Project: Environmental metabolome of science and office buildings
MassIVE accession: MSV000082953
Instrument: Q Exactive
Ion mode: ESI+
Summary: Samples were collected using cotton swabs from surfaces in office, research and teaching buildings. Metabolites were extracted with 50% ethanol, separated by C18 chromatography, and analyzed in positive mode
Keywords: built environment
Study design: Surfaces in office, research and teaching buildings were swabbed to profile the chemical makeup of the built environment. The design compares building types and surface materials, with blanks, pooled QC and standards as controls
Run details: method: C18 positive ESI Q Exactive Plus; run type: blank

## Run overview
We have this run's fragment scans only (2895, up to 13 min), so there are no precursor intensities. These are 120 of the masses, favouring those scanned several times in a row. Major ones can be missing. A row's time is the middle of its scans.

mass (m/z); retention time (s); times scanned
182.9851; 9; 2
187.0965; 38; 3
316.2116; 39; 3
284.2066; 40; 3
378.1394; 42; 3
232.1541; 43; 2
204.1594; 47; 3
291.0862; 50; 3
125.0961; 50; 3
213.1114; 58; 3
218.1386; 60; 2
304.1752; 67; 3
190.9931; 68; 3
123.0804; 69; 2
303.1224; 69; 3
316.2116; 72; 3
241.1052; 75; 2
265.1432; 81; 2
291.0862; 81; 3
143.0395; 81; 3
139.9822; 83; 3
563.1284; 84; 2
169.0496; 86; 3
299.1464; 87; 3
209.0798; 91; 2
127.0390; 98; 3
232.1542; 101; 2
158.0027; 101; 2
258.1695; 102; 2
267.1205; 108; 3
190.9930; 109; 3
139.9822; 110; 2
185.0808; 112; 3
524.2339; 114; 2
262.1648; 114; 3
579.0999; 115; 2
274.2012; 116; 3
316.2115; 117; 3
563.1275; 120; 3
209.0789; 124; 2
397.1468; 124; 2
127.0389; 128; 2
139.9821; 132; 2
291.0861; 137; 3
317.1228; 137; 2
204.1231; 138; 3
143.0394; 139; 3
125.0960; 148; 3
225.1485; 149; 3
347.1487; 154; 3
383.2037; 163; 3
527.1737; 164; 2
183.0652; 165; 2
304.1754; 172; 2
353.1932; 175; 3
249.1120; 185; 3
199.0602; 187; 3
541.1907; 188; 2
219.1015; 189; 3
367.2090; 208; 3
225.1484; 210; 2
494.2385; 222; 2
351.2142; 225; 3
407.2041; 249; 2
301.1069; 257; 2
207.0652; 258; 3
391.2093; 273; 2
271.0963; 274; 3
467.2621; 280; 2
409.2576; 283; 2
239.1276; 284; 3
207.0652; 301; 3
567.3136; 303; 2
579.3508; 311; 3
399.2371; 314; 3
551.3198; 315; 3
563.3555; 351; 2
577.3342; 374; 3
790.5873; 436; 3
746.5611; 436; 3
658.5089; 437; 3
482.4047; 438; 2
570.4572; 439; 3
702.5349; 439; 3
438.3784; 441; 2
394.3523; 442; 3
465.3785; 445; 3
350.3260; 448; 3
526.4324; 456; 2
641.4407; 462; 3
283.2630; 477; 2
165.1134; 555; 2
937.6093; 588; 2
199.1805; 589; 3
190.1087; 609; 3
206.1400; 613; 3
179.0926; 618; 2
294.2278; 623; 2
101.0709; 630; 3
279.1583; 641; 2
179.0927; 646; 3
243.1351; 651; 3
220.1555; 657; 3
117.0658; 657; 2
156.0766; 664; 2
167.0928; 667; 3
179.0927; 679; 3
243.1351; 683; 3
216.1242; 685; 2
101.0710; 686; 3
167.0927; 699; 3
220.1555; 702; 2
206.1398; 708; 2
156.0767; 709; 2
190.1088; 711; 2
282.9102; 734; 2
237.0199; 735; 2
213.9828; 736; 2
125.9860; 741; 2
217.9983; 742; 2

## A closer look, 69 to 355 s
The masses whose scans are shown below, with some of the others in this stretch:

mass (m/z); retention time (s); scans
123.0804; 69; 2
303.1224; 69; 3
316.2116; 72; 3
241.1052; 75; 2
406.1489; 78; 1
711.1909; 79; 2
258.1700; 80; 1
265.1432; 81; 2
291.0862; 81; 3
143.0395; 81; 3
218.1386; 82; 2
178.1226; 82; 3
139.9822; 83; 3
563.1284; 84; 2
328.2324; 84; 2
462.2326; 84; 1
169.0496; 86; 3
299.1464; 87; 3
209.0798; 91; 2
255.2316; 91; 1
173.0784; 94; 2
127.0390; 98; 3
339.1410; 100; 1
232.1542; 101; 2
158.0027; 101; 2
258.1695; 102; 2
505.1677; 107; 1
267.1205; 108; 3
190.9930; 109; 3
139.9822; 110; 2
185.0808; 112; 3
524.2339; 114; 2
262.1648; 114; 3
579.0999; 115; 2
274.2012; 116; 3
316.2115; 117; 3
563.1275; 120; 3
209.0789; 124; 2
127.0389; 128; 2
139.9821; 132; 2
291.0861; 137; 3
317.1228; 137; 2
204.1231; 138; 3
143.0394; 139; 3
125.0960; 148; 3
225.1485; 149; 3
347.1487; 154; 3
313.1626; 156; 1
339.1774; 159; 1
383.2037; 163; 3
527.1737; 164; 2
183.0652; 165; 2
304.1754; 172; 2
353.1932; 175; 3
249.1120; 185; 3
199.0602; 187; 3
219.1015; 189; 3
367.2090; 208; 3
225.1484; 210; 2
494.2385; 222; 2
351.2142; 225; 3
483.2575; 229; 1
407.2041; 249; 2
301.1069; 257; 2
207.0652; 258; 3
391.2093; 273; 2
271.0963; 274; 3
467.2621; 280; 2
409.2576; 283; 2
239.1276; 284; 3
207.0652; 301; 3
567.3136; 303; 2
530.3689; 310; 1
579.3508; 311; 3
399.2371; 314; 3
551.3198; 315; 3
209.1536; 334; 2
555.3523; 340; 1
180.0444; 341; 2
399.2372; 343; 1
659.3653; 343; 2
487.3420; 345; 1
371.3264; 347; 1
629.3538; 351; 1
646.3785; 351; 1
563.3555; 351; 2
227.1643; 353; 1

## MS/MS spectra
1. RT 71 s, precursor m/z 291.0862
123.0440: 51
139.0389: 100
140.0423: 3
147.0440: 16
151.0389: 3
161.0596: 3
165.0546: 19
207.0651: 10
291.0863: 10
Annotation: Level 2: epicatechin | C15H14O6 | [M+H]+ | Oc1cc(O)c2c(c1)OC(c1ccc(O)c(O)c1)C(O)C2 Ambiguous: 3`,4,4`,5,7-Pentahydroxyflavan (Oc1cc(O)c2c(c1)OC(c1ccc(O)c(O)c1)CC2O) fits too. Belongs to Phenylpropanoids and polyketides / Flavonoids.
Peak assignments:
  123.0440 C7H7O2+
  139.0389 C7H7O3+
  147.0440 C9H7O2+
  151.0389 C8H7O3+
  161.0596 C10H9O2+
  165.0546 C9H9O3+
  207.0651 C11H11O4+ loss of C4H4O2
  291.0863 C15H15O6+ (precursor)

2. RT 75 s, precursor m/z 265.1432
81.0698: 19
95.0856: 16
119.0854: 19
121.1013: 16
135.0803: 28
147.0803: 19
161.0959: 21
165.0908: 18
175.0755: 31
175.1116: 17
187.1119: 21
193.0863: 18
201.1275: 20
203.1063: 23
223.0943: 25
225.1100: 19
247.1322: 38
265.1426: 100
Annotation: Ion formula C15H21O4+; adduct and structure open.
Peak assignments:
  81.0698 C6H9+
  95.0856 C7H11+
  119.0854 C9H11+
  135.0803 C9H11O+
  147.0803 C10H11O+
  161.0959 C11H13O+
  165.0908 C10H13O2+
  175.0755 C11H11O2+ loss of C4H10O2
  175.1116 C12H15O+ loss of C3H6O3
  187.1119 C13H15O+ loss of C2H6O3
  193.0863 C11H13O3+ loss of C4H8O
  201.1275 C14H17O+ loss of CH2O2 + H2O
  203.1063 C13H15O2+ loss of C2H6O2
  247.1322 C15H19O3+ loss of H2O
  265.1426 C15H21O4+ (precursor)

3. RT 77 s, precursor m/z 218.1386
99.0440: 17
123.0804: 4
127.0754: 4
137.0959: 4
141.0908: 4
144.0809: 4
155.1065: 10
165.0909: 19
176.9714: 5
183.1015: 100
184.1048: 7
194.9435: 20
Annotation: C10H20NO4+; most likely C10H16O4 as [M+NH4]+. No structure assigned.
Peak assignments:
  99.0440 C5H7O2+
  123.0804 C8H11O+
  137.0959 C9H13O+
  155.1065 C9H15O2+ loss of CH5NO2
  165.0909 C10H13O2+ loss of 2 H2O + NH3
  183.1015 C10H15O3+ loss of H2O + NH3

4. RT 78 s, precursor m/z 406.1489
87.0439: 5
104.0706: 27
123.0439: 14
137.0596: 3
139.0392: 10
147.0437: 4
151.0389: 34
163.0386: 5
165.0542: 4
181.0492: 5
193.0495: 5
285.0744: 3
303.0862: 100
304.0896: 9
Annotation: C20H24NO8+; most likely C20H23NO8 as [M+H]+. No structure assigned. Likely class: Flavonoids.
Peak assignments:
  87.0439 C4H7O2+
  104.0706 C4H10NO2+
  123.0439 C7H7O2+
  139.0392 C7H7O3+
  147.0437 C9H7O2+
  151.0389 C8H7O3+
  163.0386 C9H7O3+
  165.0542 C9H9O3+
  181.0492 C9H9O4+
  193.0495 C10H9O4+
  303.0862 C16H15O6+
Chance of each structure for C20H23NO8 [M+H]+:
  O=C(O)CCCNCc1c(O)cc(O)c2c1OC(c1ccc(O)c(O)c1)C(O)C2 (in silico): 0.20
  something else: 0.80

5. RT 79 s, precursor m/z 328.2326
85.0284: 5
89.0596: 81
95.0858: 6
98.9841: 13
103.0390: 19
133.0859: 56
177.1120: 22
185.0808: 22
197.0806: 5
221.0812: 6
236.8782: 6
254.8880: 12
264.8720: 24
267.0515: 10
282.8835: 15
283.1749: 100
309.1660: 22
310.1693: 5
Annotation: Best ion formula, uncertain: C14H34NO7+.
Peak assignments:
  85.0284 C4H5O2+
  89.0596 C4H9O2+
  95.0858 C7H11+
  103.0390 C4H7O3+
  133.0859 C6H13O3+
  177.1120 C8H17O4+
  283.1749 C12H27O7+ loss of C2H7N
Chance of each structure for C14H30O7 [M+NH4]+:
  CCOCCOCCOCCOCCOCCOCCO: 0.28
  CCC(O)COCCOCCOCCOCCOCCO: 0.07
  something else: 0.65

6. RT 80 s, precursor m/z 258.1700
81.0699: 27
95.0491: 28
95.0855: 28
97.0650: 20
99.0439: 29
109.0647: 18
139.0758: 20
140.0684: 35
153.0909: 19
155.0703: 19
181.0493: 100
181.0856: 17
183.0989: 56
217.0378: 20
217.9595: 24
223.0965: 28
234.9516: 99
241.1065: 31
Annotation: Best ion formula, uncertain: C13H24NO4+.

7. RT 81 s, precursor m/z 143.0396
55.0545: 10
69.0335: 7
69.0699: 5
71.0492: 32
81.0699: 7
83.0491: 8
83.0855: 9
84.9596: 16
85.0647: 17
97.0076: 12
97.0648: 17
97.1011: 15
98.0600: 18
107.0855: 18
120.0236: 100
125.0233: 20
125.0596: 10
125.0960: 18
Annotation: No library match. No confident formula. By mass alone: 98.0600 C5H8NO+, 97.0648 C6H9O+, 83.0491 C5H7O+, 81.0699 C6H9+, 71.0492 C4H7O+, 69.0699 C5H9+, 69.0335 C4H5O+.

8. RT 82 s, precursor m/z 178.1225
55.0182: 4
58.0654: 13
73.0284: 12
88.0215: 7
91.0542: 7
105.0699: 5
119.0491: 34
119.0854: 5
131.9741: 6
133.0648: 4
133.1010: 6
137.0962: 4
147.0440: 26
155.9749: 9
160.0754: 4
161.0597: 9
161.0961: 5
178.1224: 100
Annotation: Ion formula C11H16NO+; adduct and structure open.
Peak assignments:
  55.0182 C3H3O+
  58.0654 C3H8N+
  91.0542 C7H7+ loss of C4H9NO
  105.0699 C8H9+ loss of C3H7NO
  119.0491 C8H7O+ loss of C3H9N
  119.0854 C9H11+ loss of C2H5NO
  133.0648 C9H9O+ loss of C2H7N
  133.1010 C10H13+ loss of CH3NO
  137.0962 C9H13O+ loss of C2H3N
  161.0961 C11H13O+ loss of NH3
  178.1224 C11H16NO+ (precursor)
Chance of each structure for C11H16NO [M]+:
  trimethyl(phenacyl)azanium, C[N+](C)(C)CC(=O)c1ccccc1: 0.33
  something else: 0.67

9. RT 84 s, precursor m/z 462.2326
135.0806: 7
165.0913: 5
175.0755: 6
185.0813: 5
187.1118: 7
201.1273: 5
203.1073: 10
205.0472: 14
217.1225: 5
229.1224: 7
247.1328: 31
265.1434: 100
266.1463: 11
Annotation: C21H36NO10+; most likely C21H32O10 as [M+NH4]+. No structure assigned. Likely class: Prenol lipids.
Peak assignments:
  135.0806 C9H11O+
  165.0913 C10H13O2+
  175.0755 C11H11O2+
  185.0813 C9H13O4+
  187.1118 C13H15O+
  201.1273 C14H17O+
  203.1073 C13H15O2+
  217.1225 C14H17O2+
  229.1224 C15H17O2+
  247.1328 C15H19O3+
  265.1434 C15H21O4+
Chance of each structure for C21H32O10 [M+NH4]+:
  dihydrophaseic acid 4-O-glucoside, CC(C=CC1(O)C2(C)COC1(C)CC(OC1OC(CO)C(O)C(O)C1O)C2)=CC(=O)O: 0.27
  CC1C2(OC3OC(CO)C(O)C(O)C3O)CC34CC(=O)OC3(CC(O)C4C)C1(C)CO2: 0.05
  something else: 0.68

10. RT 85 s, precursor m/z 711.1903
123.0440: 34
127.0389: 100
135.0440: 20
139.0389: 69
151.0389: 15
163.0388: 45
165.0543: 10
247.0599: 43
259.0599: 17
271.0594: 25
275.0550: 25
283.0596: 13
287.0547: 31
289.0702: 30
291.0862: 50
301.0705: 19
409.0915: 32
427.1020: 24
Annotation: C35H35O16+; most likely C35H34O16 as [M+H]+. No structure assigned. Likely class: Flavonoids.
Peak assignments:
  123.0440 C7H7O2+
  127.0389 C6H7O3+
  135.0440 C8H7O2+
  139.0389 C7H7O3+
  151.0389 C8H7O3+
  163.0388 C9H7O3+
  165.0543 C9H9O3+
  247.0599 C13H11O5+
  259.0599 C14H11O5+
  271.0594 C15H11O5+
  275.0550 C14H11O6+
  283.0596 C16H11O5+
  287.0547 C15H11O6+
  289.0702 C15H13O6+
  291.0862 C15H15O6+
  301.0705 C16H13O6+
  409.0915 C22H17O8+
  427.1020 C22H19O9+
Chance of each structure for C35H34O16 [M+H]+:
  Oc1cc(O)c2c(c1)OC(c1ccc(O)c(O)c1)C(OC1OCC(O)C(O)C1O)C2c1c(O)cc(O)c2c1OC(c1ccc(O)c(O)c1)C(O)C2 (in silico): 0.16
  Oc1cc(O)c2c(c1)OC(c1ccc(O)c(O)c1)C(O)C2c1c(OC2OCC(O)C(O)C2O)cc(O)c2c1OC(c1ccc(O)c(O)c1)C(O)C2: 0.06
  something else: 0.78

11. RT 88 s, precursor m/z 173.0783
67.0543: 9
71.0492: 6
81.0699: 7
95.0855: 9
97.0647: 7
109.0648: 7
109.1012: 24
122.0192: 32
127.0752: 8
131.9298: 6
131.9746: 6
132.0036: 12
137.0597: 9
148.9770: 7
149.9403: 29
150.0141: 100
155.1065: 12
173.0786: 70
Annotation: Best ion formula, uncertain: C6H14NaO4+. A better scan would help confirm this. Much of the strong signal is not assigned to this ion.

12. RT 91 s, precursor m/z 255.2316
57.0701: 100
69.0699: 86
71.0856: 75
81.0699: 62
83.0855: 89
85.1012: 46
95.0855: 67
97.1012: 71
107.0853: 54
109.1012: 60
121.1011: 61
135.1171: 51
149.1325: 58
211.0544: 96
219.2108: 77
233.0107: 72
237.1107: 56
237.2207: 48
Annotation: Ion formula C16H31O2+; adduct and structure open. Likely class: Fatty Acyls.
Peak assignments:
  57.0701 C4H9+
  69.0699 C5H9+
  71.0856 C5H11+
  81.0699 C6H9+
  83.0855 C6H11+
  85.1012 C6H13+
  95.0855 C7H11+
  97.1012 C7H13+
  107.0853 C8H11+
  109.1012 C8H13+
  135.1171 C10H15+
  219.2108 C16H27+ loss of 2 H2O
  237.2207 C16H29O+ loss of H2O

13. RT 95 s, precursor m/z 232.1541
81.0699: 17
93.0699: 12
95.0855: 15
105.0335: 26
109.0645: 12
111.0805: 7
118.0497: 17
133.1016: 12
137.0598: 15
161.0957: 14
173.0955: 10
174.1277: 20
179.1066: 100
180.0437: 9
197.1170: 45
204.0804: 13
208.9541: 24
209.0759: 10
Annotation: C11H22NO4+; most likely C11H18O4 as [M+NH4]+. No structure assigned.
Peak assignments:
  81.0699 C6H9+
  93.0699 C7H9+
  95.0855 C7H11+
  105.0335 C7H5O+
  109.0645 C7H9O+
  111.0805 C7H11O+
  133.1016 C10H13+
  137.0598 C8H9O2+
  161.0957 C11H13O+
  179.1066 C11H15O2+ loss of 2 H2O + NH3
  197.1170 C11H17O3+ loss of H2O + NH3

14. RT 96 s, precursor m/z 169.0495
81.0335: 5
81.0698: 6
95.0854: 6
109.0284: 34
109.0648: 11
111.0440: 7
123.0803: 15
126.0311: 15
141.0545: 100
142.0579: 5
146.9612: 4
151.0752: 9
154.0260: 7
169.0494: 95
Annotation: Ion formula C8H9O4+; adduct and structure open.
Peak assignments:
  81.0335 C5H5O+ loss of C3H4O3
  81.0698 C6H9+ loss of C2O4
  109.0284 C6H5O2+ loss of C2H4O2
  111.0440 C6H7O2+ loss of C2H2O2
  126.0311 C6H6O3+•
  141.0545 C7H9O3+ loss of CO
  169.0494 C8H9O4+ (precursor)

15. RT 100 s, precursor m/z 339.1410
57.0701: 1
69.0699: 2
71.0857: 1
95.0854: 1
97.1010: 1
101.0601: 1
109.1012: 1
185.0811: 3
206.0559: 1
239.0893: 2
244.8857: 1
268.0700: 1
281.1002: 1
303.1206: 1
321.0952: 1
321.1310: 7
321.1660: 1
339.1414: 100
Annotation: Best ion formula, uncertain: C15H24NaO7+.
Peak assignments:
  57.0701 C4H9+
  69.0699 C5H9+
  71.0857 C5H11+
  95.0854 C7H11+
  97.1010 C7H13+
  101.0601 C5H9O2+
  109.1012 C8H13+
  185.0811 C9H13O4+
  239.0893 C10H16NaO5+
  281.1002 C12H18NaO6+ loss of C3H6O
  321.1310 C15H22NaO6+ loss of H2O
  339.1414 C15H24NaO7+ (precursor)

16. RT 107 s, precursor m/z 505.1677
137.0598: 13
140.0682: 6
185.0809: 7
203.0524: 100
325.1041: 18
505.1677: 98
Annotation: Tentative: Hovetrichoside A (C23H30O11, [M+Na]+), COc1cc(C(CO)C(OC2OC(CO)C(O)C(O)C2O)c2ccc(O)c(OC)c2)ccc1O, or a close isomer. Compound class: Phenylpropanoids and polyketides / Stilbenes.
Peak assignments:
  137.0598 C8H9O2+
  203.0524 C6H12NaO6+
  325.1041 C17H18NaO5+
  505.1677 C23H30NaO11+ (precursor)

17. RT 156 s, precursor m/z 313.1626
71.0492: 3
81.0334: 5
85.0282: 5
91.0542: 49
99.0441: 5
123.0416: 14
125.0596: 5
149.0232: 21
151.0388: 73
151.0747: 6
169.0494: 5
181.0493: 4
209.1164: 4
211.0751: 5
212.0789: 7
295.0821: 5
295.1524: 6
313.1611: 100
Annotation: Best ion formula, uncertain: C14H26NaO6+. A better scan would help confirm this.
Peak assignments:
  71.0492 C4H7O+
  81.0334 C5H5O+
  85.0282 C4H5O2+
  91.0542 C7H7+
  99.0441 C5H7O2+
  123.0416 C5H8NaO2+
  125.0596 C7H9O2+
  151.0388 C8H7O3+
  151.0747 C9H11O2+
  169.0494 C8H9O4+
  209.1164 C12H17O3+
  295.1524 C14H24NaO5+ loss of H2O
  313.1611 C14H26NaO6+ (precursor)

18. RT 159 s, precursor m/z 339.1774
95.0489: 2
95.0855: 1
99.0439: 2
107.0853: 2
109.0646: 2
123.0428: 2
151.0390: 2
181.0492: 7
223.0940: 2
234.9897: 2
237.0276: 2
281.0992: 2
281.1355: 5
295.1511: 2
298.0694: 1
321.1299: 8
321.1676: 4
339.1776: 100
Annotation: Best ion formula, uncertain: C16H28NaO6+.
Peak assignments:
  95.0489 C6H7O+
  95.0855 C7H11+
  99.0439 C5H7O2+
  107.0853 C8H11+
  109.0646 C7H9O+
  151.0390 C8H7O3+
  181.0492 C9H9O4+
  223.0940 C10H16NaO4+
  281.0992 C12H18NaO6+ loss of C4H10
  281.1355 C13H22NaO5+ loss of C3H6O
  295.1511 C14H24NaO5+ loss of C2H4O
  321.1676 C16H26NaO5+ loss of H2O
  339.1776 C16H28NaO6+ (precursor)

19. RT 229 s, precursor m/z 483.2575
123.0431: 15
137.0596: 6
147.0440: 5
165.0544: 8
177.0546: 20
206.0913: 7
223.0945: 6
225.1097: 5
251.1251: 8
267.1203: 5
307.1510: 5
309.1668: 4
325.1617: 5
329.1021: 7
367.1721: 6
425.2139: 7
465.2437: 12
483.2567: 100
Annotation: C23H40NaO9+; most likely C23H40O9 as [M+Na]+. No structure assigned.
Peak assignments:
  123.0431 C7H7O2+
  137.0596 C8H9O2+
  147.0440 C9H7O2+
  165.0544 C9H9O3+
  177.0546 C10H9O3+
  223.0945 C10H16NaO4+
  225.1097 C10H18NaO4+
  251.1251 C12H20NaO4+
  267.1203 C12H20NaO5+
  307.1510 C15H24NaO5+
  309.1668 C15H26NaO5+
  325.1617 C15H26NaO6+
  367.1721 C17H28NaO7+
  425.2139 C20H34NaO8+ loss of C3H6O
  483.2567 C23H40NaO9+ (precursor)

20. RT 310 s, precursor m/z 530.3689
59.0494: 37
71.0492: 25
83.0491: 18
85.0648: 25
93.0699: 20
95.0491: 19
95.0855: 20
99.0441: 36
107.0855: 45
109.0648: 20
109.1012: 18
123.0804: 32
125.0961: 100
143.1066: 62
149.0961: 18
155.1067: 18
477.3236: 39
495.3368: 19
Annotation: C28H52NO8+; most likely C28H48O8 as [M+NH4]+. No structure assigned. A better scan would help confirm this.
Peak assignments:
  59.0494 C3H7O+
  71.0492 C4H7O+
  83.0491 C5H7O+
  85.0648 C5H9O+
  93.0699 C7H9+
  95.0491 C6H7O+
  95.0855 C7H11+
  99.0441 C5H7O2+
  107.0855 C8H11+
  109.0648 C7H9O+
  109.1012 C8H13+
  123.0804 C8H11O+
  143.1066 C8H15O2+
  149.0961 C10H13O+
  155.1067 C9H15O2+

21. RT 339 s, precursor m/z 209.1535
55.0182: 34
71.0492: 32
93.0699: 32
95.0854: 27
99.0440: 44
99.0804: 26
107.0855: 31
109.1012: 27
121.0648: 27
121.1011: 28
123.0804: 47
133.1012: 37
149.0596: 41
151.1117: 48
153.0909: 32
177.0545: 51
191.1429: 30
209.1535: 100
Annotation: C13H21O2+; most likely C13H20O2 as [M+H]+. No structure assigned.
Peak assignments:
  55.0182 C3H3O+
  71.0492 C4H7O+
  93.0699 C7H9+
  95.0854 C7H11+
  99.0440 C5H7O2+
  99.0804 C6H11O+
  107.0855 C8H11+
  109.1012 C8H13+
  121.0648 C8H9O+ loss of C5H12O
  123.0804 C8H11O+ loss of C5H10O
  133.1012 C10H13+ loss of C3H8O2
  151.1117 C10H15O+ loss of C3H6O
  153.0909 C9H13O2+ loss of C4H8
  191.1429 C13H19O+ loss of H2O
  209.1535 C13H21O2+ (precursor)
Chance of each structure for C13H20O2 [M+H]+:
  CC(=O)C=CC12OC1(C)CCCC2(C)C: 0.21
  3,5,5-trimethyl-4-(3-oxobutyl)cyclohex-2-en-1-one, CC(=O)CCC1C(C)=CC(=O)CC1(C)C: 0.09
  something else: 0.70

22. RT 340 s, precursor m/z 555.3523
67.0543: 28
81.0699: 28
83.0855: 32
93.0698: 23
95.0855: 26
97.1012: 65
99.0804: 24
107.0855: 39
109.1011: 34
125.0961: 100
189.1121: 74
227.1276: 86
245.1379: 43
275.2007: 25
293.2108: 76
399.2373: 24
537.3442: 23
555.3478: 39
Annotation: Best ion formula, uncertain: C30H51O9+.
Peak assignments:
  67.0543 C5H7+
  81.0699 C6H9+
  83.0855 C6H11+
  93.0698 C7H9+
  95.0855 C7H11+
  97.1012 C7H13+
  99.0804 C6H11O+
  107.0855 C8H11+
  109.1011 C8H13+
  189.1121 C9H17O4+
  227.1276 C12H19O4+
  245.1379 C12H21O5+
  275.2007 C18H27O2+
  293.2108 C18H29O3+
  399.2373 C21H35O7+
  555.3478 C30H51O9+ (precursor)

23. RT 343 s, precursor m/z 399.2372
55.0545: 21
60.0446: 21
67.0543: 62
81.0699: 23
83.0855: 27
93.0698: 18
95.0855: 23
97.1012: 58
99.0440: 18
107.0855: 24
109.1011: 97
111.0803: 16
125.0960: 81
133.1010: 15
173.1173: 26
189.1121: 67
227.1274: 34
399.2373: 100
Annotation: C21H35O7+; most likely C21H34O7 as [M+H]+. No structure assigned.
Peak assignments:
  55.0545 C4H7+
  67.0543 C5H7+
  81.0699 C6H9+
  83.0855 C6H11+
  93.0698 C7H9+
  95.0855 C7H11+
  97.1012 C7H13+
  99.0440 C5H7O2+
  107.0855 C8H11+
  109.1011 C8H13+
  111.0803 C7H11O+
  133.1010 C10H13+
  173.1173 C9H17O3+
  189.1121 C9H17O4+
  227.1274 C12H19O4+
  399.2373 C21H35O7+ (precursor)

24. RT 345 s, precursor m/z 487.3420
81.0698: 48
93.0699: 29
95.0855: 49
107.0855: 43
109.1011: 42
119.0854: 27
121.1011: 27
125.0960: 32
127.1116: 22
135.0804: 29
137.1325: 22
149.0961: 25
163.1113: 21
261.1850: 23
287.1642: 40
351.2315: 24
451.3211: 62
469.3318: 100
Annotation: Ion formula C30H47O5+; adduct and structure open. Likely class: Prenol lipids.
Peak assignments:
  81.0698 C6H9+
  93.0699 C7H9+
  95.0855 C7H11+
  107.0855 C8H11+
  109.1011 C8H13+
  119.0854 C9H11+
  127.1116 C8H15O+
  135.0804 C9H11O+
  137.1325 C10H17+
  149.0961 C10H13O+
  163.1113 C11H15O+
  261.1850 C17H25O2+
  287.1642 C18H23O3+
  451.3211 C30H43O3+ loss of 2 H2O
  469.3318 C30H45O4+ loss of H2O

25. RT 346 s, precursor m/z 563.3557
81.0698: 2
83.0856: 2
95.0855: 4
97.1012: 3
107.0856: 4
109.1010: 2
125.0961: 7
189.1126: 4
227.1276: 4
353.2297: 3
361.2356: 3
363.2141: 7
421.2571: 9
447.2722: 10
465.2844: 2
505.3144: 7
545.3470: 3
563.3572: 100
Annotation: C30H52NaO8+; most likely C30H52O8 as [M+Na]+. No structure assigned. A better scan would help confirm this.
Peak assignments:
  81.0698 C6H9+
  83.0856 C6H11+
  95.0855 C7H11+
  97.1012 C7H13+
  107.0856 C8H11+
  109.1010 C8H13+
  189.1126 C9H17O4+
  227.1276 C12H19O4+
  353.2297 C18H34NaO5+
  361.2356 C20H34NaO4+
  363.2141 C19H32NaO5+
  447.2722 C24H40NaO6+
  465.2844 C26H41O7+
  563.3572 C30H52NaO8+ (precursor)

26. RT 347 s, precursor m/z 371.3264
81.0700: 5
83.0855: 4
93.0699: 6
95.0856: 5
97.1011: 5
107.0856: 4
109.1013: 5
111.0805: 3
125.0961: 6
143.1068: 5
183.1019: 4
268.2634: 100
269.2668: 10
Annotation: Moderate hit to Myristamidopropyl betaine, CCCCCCCCCCCCCC(=O)NCCC[N+](C)(C)CC(=O)O; C21H43N2O3 as [M]+. The formula is firmer than the structure. Chain, branch and double-bond positions are not determined.
Peak assignments:
  81.0700 C6H9+
  83.0855 C6H11+
  95.0856 C7H11+
  109.1013 C8H13+
  268.2634 C17H34NO+

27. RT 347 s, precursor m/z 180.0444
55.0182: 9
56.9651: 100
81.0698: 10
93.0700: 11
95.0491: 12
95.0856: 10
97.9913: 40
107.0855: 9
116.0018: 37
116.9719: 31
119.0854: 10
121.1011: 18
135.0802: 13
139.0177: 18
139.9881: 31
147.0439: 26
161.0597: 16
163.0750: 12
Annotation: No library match. No confident formula. By mass alone: 55.0182 C3H3O+.

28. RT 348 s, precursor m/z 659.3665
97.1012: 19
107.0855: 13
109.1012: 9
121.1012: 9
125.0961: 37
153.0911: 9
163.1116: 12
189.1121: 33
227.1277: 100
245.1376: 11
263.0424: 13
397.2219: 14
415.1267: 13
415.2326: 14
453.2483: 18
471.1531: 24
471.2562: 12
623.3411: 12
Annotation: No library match. No confident formula. By mass alone: 163.1116 C11H15O+, 153.0911 C9H13O2+, 109.1012 C8H13+, 107.0855 C8H11+, 97.1012 C7H13+.

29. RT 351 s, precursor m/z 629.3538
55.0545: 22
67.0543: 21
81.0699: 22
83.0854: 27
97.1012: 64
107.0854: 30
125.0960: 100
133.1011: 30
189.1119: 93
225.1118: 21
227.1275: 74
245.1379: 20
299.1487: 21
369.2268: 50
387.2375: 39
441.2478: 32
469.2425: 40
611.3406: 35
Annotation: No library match. Candidate ion formulas, none certain: C32H53O12+ 0.73; C33H49N4O8+ 0.26. Top candidate: [M+H]+ of C32H52O12. Under C32H53O12+: fragments: 611.3406 C32H51O11+, 469.2425 C24H37O9+, 441.2478 C23H37O8+, 387.2375 C20H35O7+, 369.2268 C20H33O6+, 299.1487 C15H23O6+, 245.1379 C12H21O5+, 227.1275 C12H19O4+, 225.1118 C12H17O4+, 189.1119 C9H17O4+, 133.1011 C10H13+, 107.0854 C8H11+, 97.1012 C7H13+, 83.0854 C6H11+, 81.0699 C6H9+, 67.0543 C5H7+, 55.0545 C4H7+.

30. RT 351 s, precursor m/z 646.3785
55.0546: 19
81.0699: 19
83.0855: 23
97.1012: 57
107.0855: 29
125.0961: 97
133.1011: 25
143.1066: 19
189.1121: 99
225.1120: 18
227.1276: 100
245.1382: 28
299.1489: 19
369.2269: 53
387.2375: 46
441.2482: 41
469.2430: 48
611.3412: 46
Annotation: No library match. Candidate ion formulas, none certain: C32H56NO12+ 0.64. Top candidate: [M+NH4]+ of C32H52O12. Under C32H56NO12+: assigned product ions: 611.3412 C32H51O11+, 469.2430 C24H37O9+, 441.2482 C23H37O8+, 387.2375 C20H35O7+, 369.2269 C20H33O6+, 299.1489 C15H23O6+, 245.1382 C12H21O5+, 227.1276 C12H19O4+, 225.1120 C12H17O4+, 189.1121 C9H17O4+, 143.1066 C8H15O2+, 133.1011 C10H13+, 107.0855 C8H11+, 97.1012 C7H13+, 83.0855 C6H11+, 81.0699 C6H9+, 55.0546 C4H7+. Precursor loses H2O + NH3 to 611.3412.

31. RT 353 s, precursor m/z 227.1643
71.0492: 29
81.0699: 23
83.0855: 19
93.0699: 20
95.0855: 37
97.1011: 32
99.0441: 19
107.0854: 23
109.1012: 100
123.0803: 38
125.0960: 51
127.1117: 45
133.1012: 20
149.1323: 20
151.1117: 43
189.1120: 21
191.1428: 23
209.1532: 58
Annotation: C13H23O3+; most likely C13H22O3 as [M+H]+. No structure assigned.
Peak assignments:
  71.0492 C4H7O+
  81.0699 C6H9+
  83.0855 C6H11+
  93.0699 C7H9+
  95.0855 C7H11+
  97.1011 C7H13+
  99.0441 C5H7O2+
  107.0854 C8H11+
  109.1012 C8H13+
  123.0803 C8H11O+
  127.1117 C8H15O+
  133.1012 C10H13+
  149.1323 C11H17+ loss of C2H6O3
  151.1117 C10H15O+ loss of C3H8O2
  191.1428 C13H19O+ loss of 2 H2O
  209.1532 C13H21O2+ loss of H2O

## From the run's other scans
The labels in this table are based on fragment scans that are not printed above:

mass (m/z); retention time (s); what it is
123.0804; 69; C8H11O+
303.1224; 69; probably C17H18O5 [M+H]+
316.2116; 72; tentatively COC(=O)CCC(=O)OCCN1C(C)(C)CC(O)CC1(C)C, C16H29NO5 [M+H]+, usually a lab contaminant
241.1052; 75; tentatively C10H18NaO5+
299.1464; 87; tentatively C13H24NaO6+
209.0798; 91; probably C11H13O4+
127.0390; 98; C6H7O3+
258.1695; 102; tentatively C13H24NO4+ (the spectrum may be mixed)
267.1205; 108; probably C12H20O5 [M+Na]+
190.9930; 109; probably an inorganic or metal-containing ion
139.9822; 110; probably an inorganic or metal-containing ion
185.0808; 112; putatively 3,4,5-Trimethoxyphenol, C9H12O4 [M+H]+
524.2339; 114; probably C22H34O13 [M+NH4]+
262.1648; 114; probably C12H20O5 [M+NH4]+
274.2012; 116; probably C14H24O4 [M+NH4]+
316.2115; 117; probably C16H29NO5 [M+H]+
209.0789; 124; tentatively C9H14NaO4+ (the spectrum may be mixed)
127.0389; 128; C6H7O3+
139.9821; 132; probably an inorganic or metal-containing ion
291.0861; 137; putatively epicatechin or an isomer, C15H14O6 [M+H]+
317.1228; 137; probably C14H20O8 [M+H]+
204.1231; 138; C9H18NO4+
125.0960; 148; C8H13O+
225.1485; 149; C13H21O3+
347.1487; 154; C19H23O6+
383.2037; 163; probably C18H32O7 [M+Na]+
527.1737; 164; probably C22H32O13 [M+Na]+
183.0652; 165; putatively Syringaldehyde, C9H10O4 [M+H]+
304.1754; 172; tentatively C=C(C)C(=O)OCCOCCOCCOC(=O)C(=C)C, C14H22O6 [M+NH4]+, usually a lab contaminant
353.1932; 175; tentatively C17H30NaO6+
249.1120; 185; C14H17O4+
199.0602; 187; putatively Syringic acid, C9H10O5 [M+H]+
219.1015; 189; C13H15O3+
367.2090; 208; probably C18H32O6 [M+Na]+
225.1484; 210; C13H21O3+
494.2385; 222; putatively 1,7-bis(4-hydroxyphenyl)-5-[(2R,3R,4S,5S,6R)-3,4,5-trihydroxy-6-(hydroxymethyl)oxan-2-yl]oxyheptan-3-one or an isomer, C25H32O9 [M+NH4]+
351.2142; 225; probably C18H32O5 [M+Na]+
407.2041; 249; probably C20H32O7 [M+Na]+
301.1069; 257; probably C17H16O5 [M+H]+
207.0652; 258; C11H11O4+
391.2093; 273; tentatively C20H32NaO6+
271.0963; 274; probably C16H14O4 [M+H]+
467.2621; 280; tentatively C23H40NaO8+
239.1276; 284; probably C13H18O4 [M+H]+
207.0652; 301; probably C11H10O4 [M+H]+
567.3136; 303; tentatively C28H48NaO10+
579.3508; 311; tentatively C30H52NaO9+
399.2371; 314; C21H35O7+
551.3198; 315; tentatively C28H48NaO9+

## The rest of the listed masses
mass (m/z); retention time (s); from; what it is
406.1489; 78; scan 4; probably C20H23NO8 [M+H]+
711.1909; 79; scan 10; probably C35H34O16 [M+H]+
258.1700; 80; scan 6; tentatively C13H24NO4+
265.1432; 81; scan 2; C15H21O4+
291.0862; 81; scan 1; putatively epicatechin or an isomer, C15H14O6 [M+H]+
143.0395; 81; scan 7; unknown
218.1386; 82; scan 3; probably C10H16O4 [M+NH4]+
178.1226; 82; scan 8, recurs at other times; C11H16NO+ (perhaps background, or a peak's tail)
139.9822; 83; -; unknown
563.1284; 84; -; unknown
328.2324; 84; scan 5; tentatively C14H34NO7+
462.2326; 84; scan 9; probably C21H32O10 [M+NH4]+
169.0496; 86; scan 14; C8H9O4+
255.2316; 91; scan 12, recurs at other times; C16H31O2+ (perhaps background, or a peak's tail)
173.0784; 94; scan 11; tentatively C6H14NaO4+ (the spectrum may be mixed)
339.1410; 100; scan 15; tentatively C15H24NaO7+
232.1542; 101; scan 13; probably C11H18O4 [M+NH4]+
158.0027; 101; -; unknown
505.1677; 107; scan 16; tentatively Hovetrichoside A or an isomer, C23H30O11 [M+Na]+
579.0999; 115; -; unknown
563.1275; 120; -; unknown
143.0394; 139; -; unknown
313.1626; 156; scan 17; tentatively C14H26NaO6+
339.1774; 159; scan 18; tentatively C16H28NaO6+
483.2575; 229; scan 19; probably C23H40O9 [M+Na]+
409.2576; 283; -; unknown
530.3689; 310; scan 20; probably C28H48O8 [M+NH4]+
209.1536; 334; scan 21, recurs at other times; probably C13H20O2 [M+H]+ (perhaps background, or a peak's tail)
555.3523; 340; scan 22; tentatively C30H51O9+
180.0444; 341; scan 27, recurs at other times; unknown (perhaps background, or a peak's tail)
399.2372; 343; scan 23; probably C21H34O7 [M+H]+
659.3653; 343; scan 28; unknown
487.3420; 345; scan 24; C30H47O5+
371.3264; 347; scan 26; tentatively Myristamidopropyl betaine or an isomer, C21H43N2O3 [M]+, usually a lab contaminant
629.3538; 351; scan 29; unknown
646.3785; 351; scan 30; unknown
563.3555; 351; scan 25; probably C30H52O8 [M+Na]+
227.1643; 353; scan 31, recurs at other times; probably C13H22O3 [M+H]+ (perhaps background, or a peak's tail)